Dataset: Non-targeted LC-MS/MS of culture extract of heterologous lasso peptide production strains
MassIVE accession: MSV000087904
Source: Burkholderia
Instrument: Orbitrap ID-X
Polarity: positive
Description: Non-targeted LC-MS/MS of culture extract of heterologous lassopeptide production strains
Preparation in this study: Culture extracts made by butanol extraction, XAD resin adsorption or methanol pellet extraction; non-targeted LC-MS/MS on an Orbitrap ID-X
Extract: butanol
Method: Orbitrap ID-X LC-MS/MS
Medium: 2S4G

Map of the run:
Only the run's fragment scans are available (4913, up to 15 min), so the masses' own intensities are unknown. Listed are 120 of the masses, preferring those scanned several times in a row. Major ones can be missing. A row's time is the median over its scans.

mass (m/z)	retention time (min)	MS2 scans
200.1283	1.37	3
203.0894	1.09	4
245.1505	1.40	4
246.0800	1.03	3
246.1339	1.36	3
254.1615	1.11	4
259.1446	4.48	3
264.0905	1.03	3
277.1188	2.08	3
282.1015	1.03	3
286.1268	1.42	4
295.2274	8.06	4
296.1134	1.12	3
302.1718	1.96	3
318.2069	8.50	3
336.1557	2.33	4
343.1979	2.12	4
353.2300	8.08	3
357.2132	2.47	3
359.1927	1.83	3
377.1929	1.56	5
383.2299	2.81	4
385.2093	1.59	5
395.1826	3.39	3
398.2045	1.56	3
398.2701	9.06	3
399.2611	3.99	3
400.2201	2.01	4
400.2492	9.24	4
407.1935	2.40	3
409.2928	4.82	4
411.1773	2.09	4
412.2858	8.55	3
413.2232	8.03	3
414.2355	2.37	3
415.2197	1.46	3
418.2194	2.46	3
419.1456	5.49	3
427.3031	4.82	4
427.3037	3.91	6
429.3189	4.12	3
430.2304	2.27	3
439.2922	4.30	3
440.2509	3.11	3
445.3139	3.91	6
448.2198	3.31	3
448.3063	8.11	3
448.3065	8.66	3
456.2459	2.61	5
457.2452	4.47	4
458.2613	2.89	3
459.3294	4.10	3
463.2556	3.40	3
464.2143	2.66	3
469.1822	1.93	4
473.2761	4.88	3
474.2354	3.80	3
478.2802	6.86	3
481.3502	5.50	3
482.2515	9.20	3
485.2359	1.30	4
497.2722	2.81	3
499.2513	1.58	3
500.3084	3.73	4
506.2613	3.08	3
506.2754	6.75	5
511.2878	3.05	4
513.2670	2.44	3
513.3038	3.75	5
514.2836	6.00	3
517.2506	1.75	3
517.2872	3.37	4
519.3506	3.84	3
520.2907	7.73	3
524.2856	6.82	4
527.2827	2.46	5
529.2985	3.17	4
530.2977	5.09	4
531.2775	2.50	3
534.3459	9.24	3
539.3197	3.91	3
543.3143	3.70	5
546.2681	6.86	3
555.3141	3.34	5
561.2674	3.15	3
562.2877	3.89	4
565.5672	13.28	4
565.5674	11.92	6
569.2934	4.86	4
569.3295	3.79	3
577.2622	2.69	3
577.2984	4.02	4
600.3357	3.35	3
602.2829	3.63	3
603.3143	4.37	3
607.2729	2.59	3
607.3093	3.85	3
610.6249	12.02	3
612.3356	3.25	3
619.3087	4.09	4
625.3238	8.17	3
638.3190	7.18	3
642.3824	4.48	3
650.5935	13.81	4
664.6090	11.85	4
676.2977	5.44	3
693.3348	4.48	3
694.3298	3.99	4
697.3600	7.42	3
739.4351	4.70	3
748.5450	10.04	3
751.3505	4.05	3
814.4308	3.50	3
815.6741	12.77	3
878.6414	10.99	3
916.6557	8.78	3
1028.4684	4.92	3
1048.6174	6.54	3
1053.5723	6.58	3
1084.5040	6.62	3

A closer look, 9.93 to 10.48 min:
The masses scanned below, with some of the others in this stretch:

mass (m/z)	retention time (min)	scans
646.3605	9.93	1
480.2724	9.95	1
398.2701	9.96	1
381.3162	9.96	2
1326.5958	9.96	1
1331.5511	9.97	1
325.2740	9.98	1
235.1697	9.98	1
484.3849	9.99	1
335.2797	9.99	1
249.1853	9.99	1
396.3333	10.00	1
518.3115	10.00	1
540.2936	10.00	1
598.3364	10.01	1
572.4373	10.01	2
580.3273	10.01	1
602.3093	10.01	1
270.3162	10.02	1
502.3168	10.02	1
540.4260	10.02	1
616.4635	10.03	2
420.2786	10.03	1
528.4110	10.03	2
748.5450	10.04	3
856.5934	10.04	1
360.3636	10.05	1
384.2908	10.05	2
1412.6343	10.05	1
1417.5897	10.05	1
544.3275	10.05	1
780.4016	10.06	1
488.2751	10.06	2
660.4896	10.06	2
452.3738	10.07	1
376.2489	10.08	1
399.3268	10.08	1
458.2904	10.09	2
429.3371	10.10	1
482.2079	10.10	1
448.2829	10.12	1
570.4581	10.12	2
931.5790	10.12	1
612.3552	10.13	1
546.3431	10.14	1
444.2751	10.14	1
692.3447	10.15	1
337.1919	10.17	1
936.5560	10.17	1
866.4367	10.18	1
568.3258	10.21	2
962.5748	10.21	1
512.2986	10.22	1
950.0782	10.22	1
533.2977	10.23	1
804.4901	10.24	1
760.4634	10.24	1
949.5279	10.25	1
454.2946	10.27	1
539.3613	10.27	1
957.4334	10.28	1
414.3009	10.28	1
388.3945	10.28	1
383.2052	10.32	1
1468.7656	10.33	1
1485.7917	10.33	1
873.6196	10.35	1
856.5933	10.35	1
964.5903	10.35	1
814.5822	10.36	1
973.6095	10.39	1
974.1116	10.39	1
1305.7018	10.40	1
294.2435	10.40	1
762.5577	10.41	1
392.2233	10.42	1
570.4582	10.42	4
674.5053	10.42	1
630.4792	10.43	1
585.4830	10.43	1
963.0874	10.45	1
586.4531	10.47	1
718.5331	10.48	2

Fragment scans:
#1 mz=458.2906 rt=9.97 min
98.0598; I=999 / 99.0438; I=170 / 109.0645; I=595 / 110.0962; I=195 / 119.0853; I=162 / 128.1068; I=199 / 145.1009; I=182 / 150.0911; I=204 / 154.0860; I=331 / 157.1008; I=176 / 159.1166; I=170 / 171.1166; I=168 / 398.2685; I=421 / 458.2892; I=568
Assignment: Ion formula C27H40NO5+; adduct and structure open. Confidence 1.00.
Peak formulas, by exact mass:
  458.2892 = C27H40NO5+ (precursor)
  398.2685 = C25H36NO3+ (loss of C2H4O2)
  171.1166 = C13H15+
  159.1166 = C12H15+
  157.1008 = C12H13+
  154.0860 = C8H12NO2+
  150.0911 = C9H12NO+
  145.1009 = C11H13+
  128.1068 = C7H14NO+
  119.0853 = C9H11+
  110.0962 = C7H12N+
  109.0645 = C7H9O+
  99.0438 = C5H7O2+
  98.0598 = C5H8NO+

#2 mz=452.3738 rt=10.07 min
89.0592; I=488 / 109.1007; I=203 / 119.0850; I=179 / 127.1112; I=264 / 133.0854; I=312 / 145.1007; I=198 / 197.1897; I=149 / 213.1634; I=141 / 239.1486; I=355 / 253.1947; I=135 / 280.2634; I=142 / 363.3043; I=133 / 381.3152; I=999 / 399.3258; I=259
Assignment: Ion C27H50NO4+, likely [M+NH4]+ of C27H46O4; structure open. Confidence 0.77.
Peak formulas, by exact mass:
  399.3258 = C27H43O2+ (loss of 2 H2O + NH3)
  381.3152 = C27H41O+
  363.3043 = C27H39+
  280.2634 = C18H34NO+
  213.1634 = C16H21+
  197.1897 = C13H25O+
  145.1007 = C11H13+
  127.1112 = C8H15O+
  119.0850 = C9H11+
  109.1007 = C8H13+

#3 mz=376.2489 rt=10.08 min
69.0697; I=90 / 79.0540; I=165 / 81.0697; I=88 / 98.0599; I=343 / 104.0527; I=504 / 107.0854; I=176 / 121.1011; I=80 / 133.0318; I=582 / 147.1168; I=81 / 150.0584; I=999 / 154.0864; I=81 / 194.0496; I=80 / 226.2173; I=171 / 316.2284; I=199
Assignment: Ion formula C22H34NO4+; adduct and structure open. A better scan would help confirm this. Much of the strong signal is not assigned to this ion.

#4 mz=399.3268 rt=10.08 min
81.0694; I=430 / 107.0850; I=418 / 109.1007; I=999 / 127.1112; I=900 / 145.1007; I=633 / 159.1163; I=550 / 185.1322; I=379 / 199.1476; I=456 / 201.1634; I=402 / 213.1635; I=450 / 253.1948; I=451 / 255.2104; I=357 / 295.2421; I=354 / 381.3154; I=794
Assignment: Elutes with scan 2, and together they fit one molecule, C27H46O4, as [M+NH4]+ there and [M+H-2H2O]+ here. So this ion is probably C27H43O2+.
Peak formulas, by exact mass:
  381.3154 = C27H41O+ (loss of H2O)
  295.2421 = C22H31+
  255.2104 = C19H27+
  253.1948 = C19H25+
  213.1635 = C16H21+
  201.1634 = C15H21+
  199.1476 = C15H19+
  185.1322 = C14H17+
  159.1163 = C12H15+
  145.1007 = C11H13+
  127.1112 = C8H15O+
  109.1007 = C8H13+
  107.0850 = C8H11+
  81.0694 = C6H9+

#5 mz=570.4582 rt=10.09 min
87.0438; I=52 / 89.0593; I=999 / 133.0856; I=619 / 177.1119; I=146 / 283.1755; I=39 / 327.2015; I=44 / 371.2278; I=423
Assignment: Ion C29H64NO9+, likely [M+NH4]+ of C29H60O9; structure open. Confidence 0.96. Likely class: Organooxygen compounds.
Peak formulas, by exact mass:
  371.2278 = C16H35O9+
  327.2015 = C14H31O8+
  177.1119 = C8H17O4+
  133.0856 = C6H13O3+
  89.0593 = C4H9O2+
  87.0438 = C4H7O2+
Possible structures for C29H60O9 [M+NH4]+ (probability):
  CCCCCCCCCCCC(C)OCCOCCOCCOCCOCCOCCOCCOCCO (0.26)
  CCCCCCCCCCCCCOCCOCCOCCOCCOCCOCCOCCOCCO (0.14)
  CCCCCCCCCCC(CC)OCCOCCOCCOCCOCCOCCOCCOCCO (in silico) (0.04)
  CCCCCCC(CCCCCC)OCCOCCOCCOCCOCCOCCOCCOCCO (in silico) (0.03)
  other (0.53)

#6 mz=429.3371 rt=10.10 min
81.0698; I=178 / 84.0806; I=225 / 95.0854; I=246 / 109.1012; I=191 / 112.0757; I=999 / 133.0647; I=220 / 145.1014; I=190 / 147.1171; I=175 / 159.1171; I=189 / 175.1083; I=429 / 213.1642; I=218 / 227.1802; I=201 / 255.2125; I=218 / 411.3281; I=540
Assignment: Low-mass fragments fit 159.1171 C12H15+, 147.1171 C11H15+, 145.1014 C11H13+, 112.0757 C6H10NO+, 109.1012 C8H13+, 95.0854 C7H11+, 84.0806 C5H10N+, 81.0698 C6H9+. Possible markers: 84.0806 (lysine or pipecolate immonium). No confident formula. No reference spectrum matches.

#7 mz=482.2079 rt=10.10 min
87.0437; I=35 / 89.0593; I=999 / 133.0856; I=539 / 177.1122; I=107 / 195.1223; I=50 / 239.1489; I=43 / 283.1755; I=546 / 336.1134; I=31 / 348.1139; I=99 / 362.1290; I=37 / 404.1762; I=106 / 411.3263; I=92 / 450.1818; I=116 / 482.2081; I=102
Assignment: Neutral losses: CH4O to 450.1818. Low-mass fragments fit 89.0593 C4H9O2+. Possible markers: 89.0593 (polyethylene glycol unit). Formula candidates: C16H36NO15+ 0.45. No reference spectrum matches.

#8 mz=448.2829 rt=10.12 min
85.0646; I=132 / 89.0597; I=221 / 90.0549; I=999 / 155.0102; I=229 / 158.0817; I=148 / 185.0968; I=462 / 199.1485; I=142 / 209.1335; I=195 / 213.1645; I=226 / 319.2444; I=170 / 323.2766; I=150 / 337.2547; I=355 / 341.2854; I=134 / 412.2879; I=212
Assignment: Low-mass fragments fit 158.0817 C7H12NO3+, 90.0549 C3H8NO2+, 89.0597 C4H9O2+, 85.0646 C5H9O+. Possible markers: 89.0597 (polyethylene glycol unit). No confident formula. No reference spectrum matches.

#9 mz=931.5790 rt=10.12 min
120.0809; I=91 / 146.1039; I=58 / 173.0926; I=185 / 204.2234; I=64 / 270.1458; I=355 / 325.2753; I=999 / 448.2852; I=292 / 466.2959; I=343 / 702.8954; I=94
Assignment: Ion formula C44H89N2O14P2+; adduct and structure open. Confidence 0.96.
Peak formulas, by exact mass:
  466.2959 = C29H40NO4+
  448.2852 = C29H38NO3+
  325.2753 = C23H35N+•
  270.1458 = C10H25NO5P+
  173.0926 = C7H13N2O3+
  120.0809 = C8H10N+

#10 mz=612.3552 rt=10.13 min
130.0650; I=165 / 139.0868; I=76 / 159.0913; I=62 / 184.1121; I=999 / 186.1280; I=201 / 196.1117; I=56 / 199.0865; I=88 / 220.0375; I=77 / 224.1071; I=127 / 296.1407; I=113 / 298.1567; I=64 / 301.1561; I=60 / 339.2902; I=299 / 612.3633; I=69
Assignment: Low-mass fragments fit 159.0913 C10H11N2+, 139.0868 C7H11N2O+, 130.0650 C9H8N+. Possible markers: 130.0650 (indole methylene). No confident formula. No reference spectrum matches.

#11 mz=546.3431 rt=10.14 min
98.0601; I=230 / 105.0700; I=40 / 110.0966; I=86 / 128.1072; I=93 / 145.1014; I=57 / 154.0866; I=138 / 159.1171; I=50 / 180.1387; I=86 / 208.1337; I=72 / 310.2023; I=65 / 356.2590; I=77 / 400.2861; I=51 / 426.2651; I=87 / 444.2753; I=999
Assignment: Ion formula C31H48NO7+; adduct and structure open. Confidence 0.99.
Peak formulas, by exact mass:
  444.2753 = C26H38NO5+
  426.2651 = C26H36NO4+
  400.2861 = C25H38NO3+
  356.2590 = C23H34NO2+
  310.2023 = C17H28NO4+
  208.1337 = C12H18NO2+
  180.1387 = C11H18NO+
  159.1171 = C12H15+
  154.0866 = C8H12NO2+
  145.1014 = C11H13+
  128.1072 = C7H14NO+
  110.0966 = C7H12N+
  105.0700 = C8H9+
  98.0601 = C5H8NO+

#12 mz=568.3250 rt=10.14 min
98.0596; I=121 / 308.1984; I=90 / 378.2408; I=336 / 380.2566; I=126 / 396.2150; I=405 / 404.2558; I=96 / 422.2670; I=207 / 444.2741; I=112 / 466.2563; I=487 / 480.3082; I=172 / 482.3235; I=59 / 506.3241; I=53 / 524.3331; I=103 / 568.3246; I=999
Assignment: Ion formula probably C31H47NNaO7+. Confidence 0.59.
Peak formulas, by exact mass:
  568.3246 = C31H47NNaO7+ (precursor)
  524.3331 = C30H47NNaO5+ (loss of CO2)
  506.3241 = C30H45NNaO4+ (loss of CH2O3)
  482.3235 = C28H45NNaO4+ (loss of C3H2O3)
  480.3082 = C28H43NNaO4+ (loss of C3H4O3)
  466.2563 = C26H37NNaO5+
  444.2741 = C26H38NO5+
  422.2670 = C25H37NNaO3+
  404.2558 = C25H35NNaO2+
  396.2150 = C22H31NNaO4+
  380.2566 = C23H35NNaO2+
  378.2408 = C23H33NNaO2+
  308.1984 = C19H27NNaO+
  98.0596 = C5H8NO+

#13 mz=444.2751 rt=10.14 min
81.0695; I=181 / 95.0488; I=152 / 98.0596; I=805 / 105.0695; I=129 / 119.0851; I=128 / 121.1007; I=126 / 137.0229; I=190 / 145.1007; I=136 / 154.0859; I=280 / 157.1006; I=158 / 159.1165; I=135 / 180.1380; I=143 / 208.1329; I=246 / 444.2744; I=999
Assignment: Ion formula C26H38NO5+; adduct and structure open. Confidence 0.99.
Peak formulas, by exact mass:
  444.2744 = C26H38NO5+ (precursor)
  208.1329 = C12H18NO2+
  180.1380 = C11H18NO+
  159.1165 = C12H15+
  157.1006 = C12H13+
  154.0859 = C8H12NO2+
  145.1007 = C11H13+
  137.0229 = C7H5O3+
  121.1007 = C9H13+
  119.0851 = C9H11+
  105.0695 = C8H9+
  98.0596 = C5H8NO+
  95.0488 = C6H7O+
  81.0695 = C6H9+

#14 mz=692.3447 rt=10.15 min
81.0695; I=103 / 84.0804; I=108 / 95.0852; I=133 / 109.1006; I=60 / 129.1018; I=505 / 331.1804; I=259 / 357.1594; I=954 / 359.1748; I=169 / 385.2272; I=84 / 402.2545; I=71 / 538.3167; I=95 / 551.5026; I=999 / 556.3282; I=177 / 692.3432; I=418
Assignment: Low-mass fragments fit 109.1006 C8H13+, 95.0852 C7H11+, 84.0804 C5H10N+, 81.0695 C6H9+. No confident formula. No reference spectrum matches.

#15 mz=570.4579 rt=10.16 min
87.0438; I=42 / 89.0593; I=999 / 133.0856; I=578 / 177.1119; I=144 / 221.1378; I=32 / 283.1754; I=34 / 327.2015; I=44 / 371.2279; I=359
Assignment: Ion C29H64NO9+, likely [M+NH4]+ of C29H60O9; structure open. Confidence 0.96.
Peak formulas, by exact mass:
  371.2279 = C16H35O9+
  327.2015 = C14H31O8+
  177.1119 = C8H17O4+
  133.0856 = C6H13O3+
  89.0593 = C4H9O2+
  87.0438 = C4H7O2+
Possible structures for C29H60O9 [M+NH4]+ (probability):
  CCCCCCCCCCCC(C)OCCOCCOCCOCCOCCOCCOCCOCCO (0.26)
  CCCCCCCCCCCCCOCCOCCOCCOCCOCCOCCOCCOCCO (0.14)
  CCCCCCCCCCC(CC)OCCOCCOCCOCCOCCOCCOCCOCCO (in silico) (0.04)
  CCCCCCC(CCCCCC)OCCOCCOCCOCCOCCOCCOCCOCCO (in silico) (0.03)
  other (0.53)

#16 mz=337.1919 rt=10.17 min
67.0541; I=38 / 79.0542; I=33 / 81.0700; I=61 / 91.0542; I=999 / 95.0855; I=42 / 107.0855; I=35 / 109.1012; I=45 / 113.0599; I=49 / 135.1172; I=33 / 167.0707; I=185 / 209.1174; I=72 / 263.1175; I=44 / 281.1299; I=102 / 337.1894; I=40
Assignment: Ion formula probably C21H25N2O2+. Confidence 0.60.
Peak formulas, by exact mass:
  337.1894 = C21H25N2O2+ (precursor)
  263.1175 = C17H15N2O+ (loss of C4H10O)
  113.0599 = C6H9O2+
  109.1012 = C8H13+
  95.0855 = C7H11+
  91.0542 = C7H7+
  81.0700 = C6H9+

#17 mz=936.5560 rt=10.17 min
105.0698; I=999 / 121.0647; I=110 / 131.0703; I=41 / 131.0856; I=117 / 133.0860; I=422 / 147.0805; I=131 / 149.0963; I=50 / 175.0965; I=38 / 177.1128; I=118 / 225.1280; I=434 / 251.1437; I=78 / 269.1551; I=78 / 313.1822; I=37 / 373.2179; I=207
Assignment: Low-mass fragments fit 149.0963 C10H13O+, 133.0860 C6H13O3+, 131.0856 C10H11+, 121.0647 C8H9O+, 105.0698 C8H9+. Possible markers: 133.0860 (polyethylene glycol unit). No confident formula. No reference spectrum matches.

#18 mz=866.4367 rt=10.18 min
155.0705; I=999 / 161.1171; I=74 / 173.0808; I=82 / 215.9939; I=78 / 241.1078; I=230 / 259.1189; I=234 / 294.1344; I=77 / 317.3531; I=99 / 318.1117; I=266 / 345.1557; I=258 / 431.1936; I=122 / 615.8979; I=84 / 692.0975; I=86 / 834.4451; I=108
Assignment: Low-mass fragments fit 161.1171 C8H17O3+, 155.0705 C8H11O3+. No confident formula. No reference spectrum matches.

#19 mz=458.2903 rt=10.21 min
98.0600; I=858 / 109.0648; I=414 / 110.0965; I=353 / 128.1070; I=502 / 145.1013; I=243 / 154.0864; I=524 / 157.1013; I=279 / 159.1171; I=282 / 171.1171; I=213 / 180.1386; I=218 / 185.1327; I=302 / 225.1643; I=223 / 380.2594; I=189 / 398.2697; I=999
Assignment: Ion formula C27H40NO5+; adduct and structure open. Confidence 1.00.
Peak formulas, by exact mass:
  398.2697 = C25H36NO3+ (loss of C2H4O2)
  380.2594 = C25H34NO2+ (loss of C2H6O3)
  225.1643 = C17H21+
  185.1327 = C14H17+
  180.1386 = C11H18NO+
  171.1171 = C13H15+
  159.1171 = C12H15+
  157.1013 = C12H13+
  154.0864 = C8H12NO2+
  145.1013 = C11H13+
  128.1070 = C7H14NO+
  110.0965 = C7H12N+
  109.0648 = C7H9O+
  98.0600 = C5H8NO+

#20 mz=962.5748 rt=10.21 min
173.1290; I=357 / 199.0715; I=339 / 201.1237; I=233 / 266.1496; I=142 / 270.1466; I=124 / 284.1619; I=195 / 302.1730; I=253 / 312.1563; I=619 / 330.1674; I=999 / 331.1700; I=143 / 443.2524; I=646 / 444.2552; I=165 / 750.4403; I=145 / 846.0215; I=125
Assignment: Low-mass fragments fit 173.1290 C8H17N2O2+. No confident formula. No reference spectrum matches.

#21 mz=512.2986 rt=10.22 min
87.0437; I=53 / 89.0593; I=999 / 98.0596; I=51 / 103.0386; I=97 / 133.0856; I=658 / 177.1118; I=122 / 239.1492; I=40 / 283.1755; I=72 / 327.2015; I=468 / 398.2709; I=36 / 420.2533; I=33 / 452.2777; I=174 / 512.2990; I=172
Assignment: Neutral losses: C2H4O2 to 452.2777. Formula candidates: C23H47NO9P+ 0.64. If right, neutral C23H46NO9P, [M+H]+. Assuming C23H47NO9P+: fragments: 452.2777 C21H43NO7P+, 177.1118 C8H17O4+, 133.0856 C6H13O3+, 103.0386 C4H7O3+, 98.0596 C5H8NO+, 89.0593 C4H9O2+, 87.0437 C4H7O2+. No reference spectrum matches.

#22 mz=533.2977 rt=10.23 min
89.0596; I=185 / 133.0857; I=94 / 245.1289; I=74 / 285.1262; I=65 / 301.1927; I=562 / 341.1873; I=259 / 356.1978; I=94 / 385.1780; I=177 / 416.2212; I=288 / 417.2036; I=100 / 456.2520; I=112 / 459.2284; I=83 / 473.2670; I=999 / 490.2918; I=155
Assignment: Neutral losses: HNCO to 490.2918. Low-mass fragments fit 133.0857 C6H13O3+, 89.0596 C4H9O2+. Possible markers: 89.0596 (polyethylene glycol unit). No confident formula. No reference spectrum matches.

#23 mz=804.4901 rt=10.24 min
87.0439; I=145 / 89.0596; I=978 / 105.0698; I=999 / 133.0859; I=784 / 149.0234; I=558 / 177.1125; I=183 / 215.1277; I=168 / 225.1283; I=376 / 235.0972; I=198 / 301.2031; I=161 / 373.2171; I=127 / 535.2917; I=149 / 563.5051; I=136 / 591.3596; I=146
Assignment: Ion formula probably C44H70NO12+. Confidence 0.57.
Peak formulas, by exact mass:
  591.3596 = C29H53NO11+•
  535.2917 = C29H43O9+
  373.2171 = C26H29O2+
  301.2031 = C19H27NO2+•
  235.0972 = C13H15O4+
  225.1283 = C16H17O+
  215.1277 = C11H19O4+
  149.0234 = C8H5O3+
  105.0698 = C8H9+
  87.0439 = C4H7O2+
Possible structures for C44H69NO12 [M+H]+ (probability):
  Antibiotic X-14667A, COC(C(C)C(=O)O)C(C)C1OC2(CCC(C)(C3CCC(C)(C4OC(C5OC(O)(COC(=O)NCCc6ccccc6)C(C)CC5C)CC4C)O3)O2)CC(O)C1C (0.19)
  COC(C(C)C(=O)O)C(C)C1OC2(CCC(C)(C3CCC(C)(C4OC(C5OC(O)(COC(=O)NC(C)c6ccccc6)C(C)CC5C)CC4C)O3)O2)CC(O)C1C (0.09)
  COC(C(C)C(=O)O)C(C)C1OC2(CCC(C)(C3CCC(C)(C4OC(C5OC(O)(COC(=O)NCc6ccc(C)cc6)C(C)CC5C)CC4C)O3)O2)CC(O)C1C (0.05)
  other (0.67)

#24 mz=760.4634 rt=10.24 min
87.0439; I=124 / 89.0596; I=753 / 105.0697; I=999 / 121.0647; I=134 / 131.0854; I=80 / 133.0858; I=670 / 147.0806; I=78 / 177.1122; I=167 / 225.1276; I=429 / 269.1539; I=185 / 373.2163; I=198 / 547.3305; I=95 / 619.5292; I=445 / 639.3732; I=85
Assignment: Low-mass fragments fit 133.0858 C6H13O3+, 131.0854 C10H11+, 121.0647 C8H9O+, 105.0697 C8H9+, 89.0596 C4H9O2+, 87.0439 C4H7O2+. Possible markers: 133.0858 (polyethylene glycol unit), 89.0596 (polyethylene glycol unit). No confident formula. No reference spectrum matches.

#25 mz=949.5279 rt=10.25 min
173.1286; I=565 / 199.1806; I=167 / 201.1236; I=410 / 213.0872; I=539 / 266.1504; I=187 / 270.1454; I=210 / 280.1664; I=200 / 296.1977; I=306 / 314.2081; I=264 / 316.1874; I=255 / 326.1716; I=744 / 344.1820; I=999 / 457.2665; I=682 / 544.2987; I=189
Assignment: Low-mass fragments fit 173.1286 C8H17N2O2+. No confident formula. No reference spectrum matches.

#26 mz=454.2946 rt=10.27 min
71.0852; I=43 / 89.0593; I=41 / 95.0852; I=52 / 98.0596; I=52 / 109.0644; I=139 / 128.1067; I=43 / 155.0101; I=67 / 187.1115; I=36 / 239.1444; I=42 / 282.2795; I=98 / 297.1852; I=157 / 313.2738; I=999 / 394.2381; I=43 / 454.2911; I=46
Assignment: LPE 16:0, C21H44NO7P, [M+H]+; lysophosphatidylethanolamine by its class-specific fragments.
Peak formulas, by exact mass:
  454.2911 = C21H45NO7P+ (precursor)
  313.2738 = C19H37O3+
  282.2795 = C18H36NO+
  155.0101 = C3H8O5P+
  128.1067 = C7H14NO+
  109.0644 = C7H9O+
  98.0596 = C5H8NO+
  95.0852 = C7H11+
  89.0593 = C4H9O2+
  71.0852 = C5H11+

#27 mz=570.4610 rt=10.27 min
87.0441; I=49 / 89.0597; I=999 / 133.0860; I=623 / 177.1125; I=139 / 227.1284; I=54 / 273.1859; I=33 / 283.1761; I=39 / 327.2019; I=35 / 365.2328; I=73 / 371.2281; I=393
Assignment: Ion C29H64NO9+, likely [M+NH4]+ of C29H60O9; structure open. Confidence 0.95.
Peak formulas, by exact mass:
  371.2281 = C16H35O9+
  227.1284 = C12H19O4+
  177.1125 = C8H17O4+
  133.0860 = C6H13O3+
  89.0597 = C4H9O2+
  87.0441 = C4H7O2+
Possible structures for C29H60O9 [M+NH4]+ (probability):
  CCCCCCCCCCCC(C)OCCOCCOCCOCCOCCOCCOCCOCCO (0.26)
  CCCCCCCCCCCCCOCCOCCOCCOCCOCCOCCOCCOCCO (0.14)
  CCCCCCCCCCC(CC)OCCOCCOCCOCCOCCOCCOCCOCCO (in silico) (0.04)
  CCCCCCC(CCCCCC)OCCOCCOCCOCCOCCOCCOCCOCCO (in silico) (0.03)
  other (0.53)

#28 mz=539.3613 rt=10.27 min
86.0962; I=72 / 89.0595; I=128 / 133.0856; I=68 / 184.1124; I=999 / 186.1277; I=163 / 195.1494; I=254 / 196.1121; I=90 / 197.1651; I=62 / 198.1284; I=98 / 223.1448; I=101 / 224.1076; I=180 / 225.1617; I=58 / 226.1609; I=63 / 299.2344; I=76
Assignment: Low-mass fragments fit 89.0595 C4H9O2+, 86.0962 C5H12N+. No confident formula. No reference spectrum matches.

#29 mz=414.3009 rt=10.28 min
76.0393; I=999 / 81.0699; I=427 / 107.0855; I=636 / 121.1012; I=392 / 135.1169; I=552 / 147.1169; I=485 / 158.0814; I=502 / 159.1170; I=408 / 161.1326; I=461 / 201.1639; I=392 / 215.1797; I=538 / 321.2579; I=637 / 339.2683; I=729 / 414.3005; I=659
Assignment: Putatively Glycoursodeoxycholic acid (C26H43NO5, [M+H-2H2O]+): CC(CCC(=O)NCC(=O)O)C1CCC2C3C(O)CC4CC(O)CCC4(C)C3CCC12C The spectrum does not separate it from glycodeoxycholic acid (CC(CCC(=O)NCC(=O)O)C1CCC2C3CCC4CC(O)CCC4(C)C3CC(O)C12C). Compound class: Lipids and lipid-like molecules / Steroids and steroid derivatives.
Peak formulas, by exact mass:
  414.3005 = C26H40NO3+ (precursor)
  339.2683 = C24H35O+ (loss of C2H5NO2)
  321.2579 = C24H33+ (loss of C2H7NO3)
  215.1797 = C16H23+
  201.1639 = C15H21+
  161.1326 = C12H17+
  159.1170 = C12H15+
  158.0814 = C7H12NO3+
  147.1169 = C11H15+
  135.1169 = C10H15+
  121.1012 = C9H13+
  107.0855 = C8H11+
  81.0699 = C6H9+
  76.0393 = C2H6NO2+

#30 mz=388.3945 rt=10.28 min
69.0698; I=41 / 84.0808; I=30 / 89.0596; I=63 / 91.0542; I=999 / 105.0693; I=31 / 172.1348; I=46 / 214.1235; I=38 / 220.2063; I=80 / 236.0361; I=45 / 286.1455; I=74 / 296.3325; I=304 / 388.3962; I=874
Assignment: N-Benzyldimethylstearyl ammonium, CCCCCCCCCCCCCCCCCC[N+](C)(C)Cc1ccccc1 or a close isomer (C27H50N, [M]+). Confidence 0.92. Likely class: Benzene and substituted derivatives.
Peak formulas, by exact mass:
  388.3962 = C27H50N+ (precursor)
  296.3325 = C20H42N+ (loss of C7H8)
  220.2063 = C15H26N+
  91.0542 = C7H7+
  69.0698 = C5H9+

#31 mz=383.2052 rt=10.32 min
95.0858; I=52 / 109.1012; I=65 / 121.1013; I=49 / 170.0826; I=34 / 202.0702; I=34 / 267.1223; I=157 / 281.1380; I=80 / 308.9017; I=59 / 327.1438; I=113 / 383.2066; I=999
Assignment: Low-mass fragments fit 121.1013 C9H13+, 109.1012 C8H13+, 95.0858 C7H11+. Formula candidates: C14H32N4O6P+ 0.16. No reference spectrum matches.

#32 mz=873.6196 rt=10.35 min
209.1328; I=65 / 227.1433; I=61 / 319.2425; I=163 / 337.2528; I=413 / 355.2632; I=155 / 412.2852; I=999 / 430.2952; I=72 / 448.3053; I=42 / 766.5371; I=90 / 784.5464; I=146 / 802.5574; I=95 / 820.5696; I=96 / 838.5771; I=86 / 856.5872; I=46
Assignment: Tentatively CC(CCC(=O)OC1CCC2(C)C(C1)CC(O)C1C2CC(O)C2(C)C(C(C)CCC(=O)NCC(=O)O)CCC12)C1CCC2C3C(O)CC4CC(O)CCC4(C)C3CC(O)C12C or a related isomer (C50H81NO10, [M+NH4]+). Confidence 0.52. Likely class: Steroids and steroid derivatives.
Peak formulas, by exact mass:
  820.5696 = C50H78NO8+ (loss of 2 H2O + NH3)
  784.5464 = C47H76O9+•
  448.3053 = C26H42NO5+
  430.2952 = C26H40NO4+
  412.2852 = C26H38NO3+
  355.2632 = C24H35O2+
  337.2528 = C24H33O+
  319.2425 = C24H31+
  227.1433 = C16H19O+
  209.1328 = C16H17+
Possible structures for C50H81NO10 [M+NH4]+ (probability):
  CC(CCC(=O)OC1CCC2(C)C(C1)CC(O)C1C2CC(O)C2(C)C(C(C)CCC(=O)NCC(=O)O)CCC12)C1CCC2C3C(O)CC4CC(O)CCC4(C)C3CC(O)C12C (0.29)
  CC(CCC(=O)NCC(=O)OC1CCC2(C)C(C1)CC(O)C1C2CC(O)C2(C)C(C(C)CCC(=O)O)CCC12)C1CCC2C3C(O)CC4CC(O)CCC4(C)C3CC(O)C12C (0.23)
  other (0.48)

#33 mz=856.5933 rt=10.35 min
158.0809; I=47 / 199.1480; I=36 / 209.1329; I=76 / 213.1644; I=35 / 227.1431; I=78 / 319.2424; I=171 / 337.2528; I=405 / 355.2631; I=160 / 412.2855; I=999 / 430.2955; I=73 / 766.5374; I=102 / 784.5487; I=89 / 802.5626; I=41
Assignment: Appears at about the same time as scan 32, and the two masses fit one molecule, C50H81NO10, as [M+NH4]+ there and [M+H]+ here. Tentatively CC(CCC(=O)OC1CCC2(C)C(C1)CC(O)C1C2CC(O)C2(C)C(C(C)CCC(=O)NCC(=O)O)CCC12)C1CCC2C3C(O)CC4CC(O)CCC4(C)C3CC(O)C12C or a related isomer (C50H81NO10, [M+H]+). Confidence 0.52. Likely class: Steroids and steroid derivatives.
Peak formulas, by exact mass:
  802.5626 = C50H76NO7+ (loss of 3 H2O)
  766.5374 = C47H74O8+•
  430.2955 = C26H40NO4+
  412.2855 = C26H38NO3+
  355.2631 = C24H35O2+
  337.2528 = C24H33O+
  319.2424 = C24H31+
  227.1431 = C16H19O+
  209.1329 = C16H17+
  158.0809 = C7H12NO3+
Possible structures for C50H81NO10 [M+H]+ (probability):
  CC(CCC(=O)OC1CCC2(C)C(C1)CC(O)C1C2CC(O)C2(C)C(C(C)CCC(=O)NCC(=O)O)CCC12)C1CCC2C3C(O)CC4CC(O)CCC4(C)C3CC(O)C12C (0.30)
  CC(CCC(=O)NCC(=O)OC1CCC2(C)C(C1)CC(O)C1C2CC(O)C2(C)C(C(C)CCC(=O)O)CCC12)C1CCC2C3C(O)CC4CC(O)CCC4(C)C3CC(O)C12C (0.25)
  other (0.45)

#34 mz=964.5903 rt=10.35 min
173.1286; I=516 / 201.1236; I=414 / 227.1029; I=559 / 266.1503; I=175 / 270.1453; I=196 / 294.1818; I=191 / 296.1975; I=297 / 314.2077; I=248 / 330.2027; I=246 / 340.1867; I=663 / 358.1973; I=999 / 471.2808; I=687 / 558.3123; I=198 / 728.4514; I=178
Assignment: Low-mass fragments fit 173.1286 C8H17N2O2+. No confident formula. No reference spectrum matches.

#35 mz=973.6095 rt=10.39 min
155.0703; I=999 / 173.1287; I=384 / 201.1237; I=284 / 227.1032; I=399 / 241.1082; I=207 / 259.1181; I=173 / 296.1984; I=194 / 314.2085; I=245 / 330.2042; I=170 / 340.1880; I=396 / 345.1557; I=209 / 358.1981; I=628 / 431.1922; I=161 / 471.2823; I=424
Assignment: Low-mass fragments fit 173.1287 C8H17N2O2+, 155.0703 C8H11O3+. No confident formula. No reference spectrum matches.

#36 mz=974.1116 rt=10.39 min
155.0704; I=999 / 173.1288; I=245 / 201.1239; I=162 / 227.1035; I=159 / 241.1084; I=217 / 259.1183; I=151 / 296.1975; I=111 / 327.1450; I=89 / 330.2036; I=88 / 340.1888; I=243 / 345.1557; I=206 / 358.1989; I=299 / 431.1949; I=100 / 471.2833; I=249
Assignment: Low-mass fragments fit 173.1288 C8H17N2O2+, 155.0704 C8H11O3+. No confident formula. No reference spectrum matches.

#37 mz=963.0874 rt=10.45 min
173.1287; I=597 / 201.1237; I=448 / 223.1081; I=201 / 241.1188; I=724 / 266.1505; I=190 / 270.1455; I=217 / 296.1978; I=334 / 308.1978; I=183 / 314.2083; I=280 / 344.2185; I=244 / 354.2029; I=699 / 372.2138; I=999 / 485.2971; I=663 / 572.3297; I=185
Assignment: Low-mass fragments fit 173.1287 C8H17N2O2+. No confident formula. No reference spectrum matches.

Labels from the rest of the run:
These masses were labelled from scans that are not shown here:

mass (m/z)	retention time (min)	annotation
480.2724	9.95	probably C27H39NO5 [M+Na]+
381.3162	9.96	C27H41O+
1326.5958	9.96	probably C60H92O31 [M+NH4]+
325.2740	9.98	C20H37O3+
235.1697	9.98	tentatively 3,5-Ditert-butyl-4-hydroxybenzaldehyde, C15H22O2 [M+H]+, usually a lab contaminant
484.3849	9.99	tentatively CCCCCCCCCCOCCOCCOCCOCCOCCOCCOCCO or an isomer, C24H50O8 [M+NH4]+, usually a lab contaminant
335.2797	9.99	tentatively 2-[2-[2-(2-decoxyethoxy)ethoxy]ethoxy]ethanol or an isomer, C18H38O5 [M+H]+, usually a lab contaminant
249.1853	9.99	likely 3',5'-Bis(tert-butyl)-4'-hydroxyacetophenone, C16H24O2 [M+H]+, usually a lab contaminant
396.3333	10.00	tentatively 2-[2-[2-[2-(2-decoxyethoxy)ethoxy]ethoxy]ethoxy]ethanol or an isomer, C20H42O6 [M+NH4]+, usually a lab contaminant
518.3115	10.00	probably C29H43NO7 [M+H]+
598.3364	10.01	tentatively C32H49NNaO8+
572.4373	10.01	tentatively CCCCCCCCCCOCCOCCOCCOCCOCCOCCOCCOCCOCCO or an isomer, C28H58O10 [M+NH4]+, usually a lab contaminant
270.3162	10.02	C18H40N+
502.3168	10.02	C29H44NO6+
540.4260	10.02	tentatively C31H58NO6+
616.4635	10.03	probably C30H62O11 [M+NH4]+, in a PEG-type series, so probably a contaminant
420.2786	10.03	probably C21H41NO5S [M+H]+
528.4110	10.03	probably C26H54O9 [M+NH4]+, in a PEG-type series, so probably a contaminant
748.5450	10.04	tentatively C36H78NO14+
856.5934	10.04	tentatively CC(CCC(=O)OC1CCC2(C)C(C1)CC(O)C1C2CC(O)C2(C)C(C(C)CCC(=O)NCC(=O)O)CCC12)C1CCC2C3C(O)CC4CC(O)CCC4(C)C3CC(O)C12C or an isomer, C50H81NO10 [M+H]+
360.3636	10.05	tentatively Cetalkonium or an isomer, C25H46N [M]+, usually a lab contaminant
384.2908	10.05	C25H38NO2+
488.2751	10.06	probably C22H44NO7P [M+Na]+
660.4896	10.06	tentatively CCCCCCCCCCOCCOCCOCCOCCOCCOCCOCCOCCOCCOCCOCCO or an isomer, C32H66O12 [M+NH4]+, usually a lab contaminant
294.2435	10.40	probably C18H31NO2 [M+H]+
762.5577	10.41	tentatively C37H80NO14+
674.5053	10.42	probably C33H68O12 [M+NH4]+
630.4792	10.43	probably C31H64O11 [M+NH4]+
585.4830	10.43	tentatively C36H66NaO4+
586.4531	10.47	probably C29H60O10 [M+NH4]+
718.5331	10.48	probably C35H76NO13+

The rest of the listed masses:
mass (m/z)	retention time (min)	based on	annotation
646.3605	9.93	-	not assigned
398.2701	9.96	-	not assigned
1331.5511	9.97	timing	probably [M+Na]+ of the molecule that gives 1326.5958 (C60H92O31)
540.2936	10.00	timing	probably [M+Na]+ of the molecule that gives 518.3115 (C29H43NO7)
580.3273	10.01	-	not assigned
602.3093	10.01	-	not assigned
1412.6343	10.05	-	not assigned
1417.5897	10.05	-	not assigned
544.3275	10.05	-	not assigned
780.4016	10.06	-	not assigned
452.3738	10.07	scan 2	probably C27H46O4 [M+NH4]+
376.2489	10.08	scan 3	probably C22H34NO4+ (the spectrum may be mixed)
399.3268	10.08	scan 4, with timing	probably [M+H-2H2O]+ of the molecule that gives 452.3738 (C27H46O4)
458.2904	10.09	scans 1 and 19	C27H40NO5+
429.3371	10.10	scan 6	not assigned
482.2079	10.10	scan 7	not assigned
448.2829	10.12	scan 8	not assigned
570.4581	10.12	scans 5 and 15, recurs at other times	probably C29H60O9 [M+NH4]+ (perhaps background, or a peak's tail)
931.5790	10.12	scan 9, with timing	probably [2M+H]+ of the molecule that gives 488.2751 (C22H44NO7P)
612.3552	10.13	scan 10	not assigned
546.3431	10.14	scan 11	C31H48NO7+
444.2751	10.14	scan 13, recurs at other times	C26H38NO5+ (perhaps background, or a peak's tail)
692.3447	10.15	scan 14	not assigned
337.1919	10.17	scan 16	tentatively C21H25N2O2+
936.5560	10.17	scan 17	not assigned
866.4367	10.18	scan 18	not assigned
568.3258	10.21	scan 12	tentatively C31H47NNaO7+
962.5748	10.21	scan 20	not assigned
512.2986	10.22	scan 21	not assigned
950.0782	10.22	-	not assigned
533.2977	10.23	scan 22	not assigned
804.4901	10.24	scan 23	tentatively C44H70NO12+
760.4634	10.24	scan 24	not assigned
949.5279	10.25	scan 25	not assigned
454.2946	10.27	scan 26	LPE 16:0, C21H44NO7P [M+H]+
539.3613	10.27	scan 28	not assigned
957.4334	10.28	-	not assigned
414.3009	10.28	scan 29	putatively Glycoursodeoxycholic acid or an isomer, C26H43NO5 [M+H-2H2O]+
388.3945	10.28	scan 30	N-Benzyldimethylstearyl ammonium or an isomer, C27H50N [M]+, usually a lab contaminant
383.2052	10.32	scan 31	not assigned
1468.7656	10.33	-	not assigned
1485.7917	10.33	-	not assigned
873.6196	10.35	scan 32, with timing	probably [M+NH4]+ of the molecule that gives 856.5933 (C50H81NO10)
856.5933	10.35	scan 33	tentatively CC(CCC(=O)OC1CCC2(C)C(C1)CC(O)C1C2CC(O)C2(C)C(C(C)CCC(=O)NCC(=O)O)CCC12)C1CCC2C3C(O)CC4CC(O)CCC4(C)C3CC(O)C12C or an isomer, C50H81NO10 [M+H]+
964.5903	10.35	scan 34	not assigned
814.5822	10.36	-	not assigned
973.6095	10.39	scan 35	not assigned
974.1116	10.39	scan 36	not assigned
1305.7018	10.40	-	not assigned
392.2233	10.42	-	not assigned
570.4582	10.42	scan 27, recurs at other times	probably C29H60O9 [M+NH4]+ (perhaps background, or a peak's tail)
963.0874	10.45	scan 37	not assigned

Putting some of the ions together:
- At 9.96 min, 2 masses probably come from one molecule, C60H92O31: 1326.5958 [M+NH4]+ and 1331.5511 [M+Na]+.
- At 10.00 min, 2 masses probably come from one molecule, C29H43NO7: 518.3115 [M+H]+ and 540.2936 [M+Na]+.
- At 10.06 min, 2 masses probably come from one molecule, C22H44NO7P: 488.2751 [M+Na]+ and 931.5790 [2M+H]+.
- At 10.07 min, 2 masses probably come from one molecule, C27H46O4: 452.3738 [M+NH4]+ and 399.3268 [M+H-2H2O]+.
- At 10.35 min, 2 masses probably come from one molecule, tentatively CC(CCC(=O)OC1CCC2(C)C(C1)CC(O)C1C2CC(O)C2(C)C(C(C)CCC(=O)NCC(=O)O)CCC12)C1CCC2C3C(O)CC4CC(O)CCC4(C)C3CC(O)C12C or an isomer (C50H81NO10): 856.5933 [M+H]+ and 873.6196 [M+NH4]+.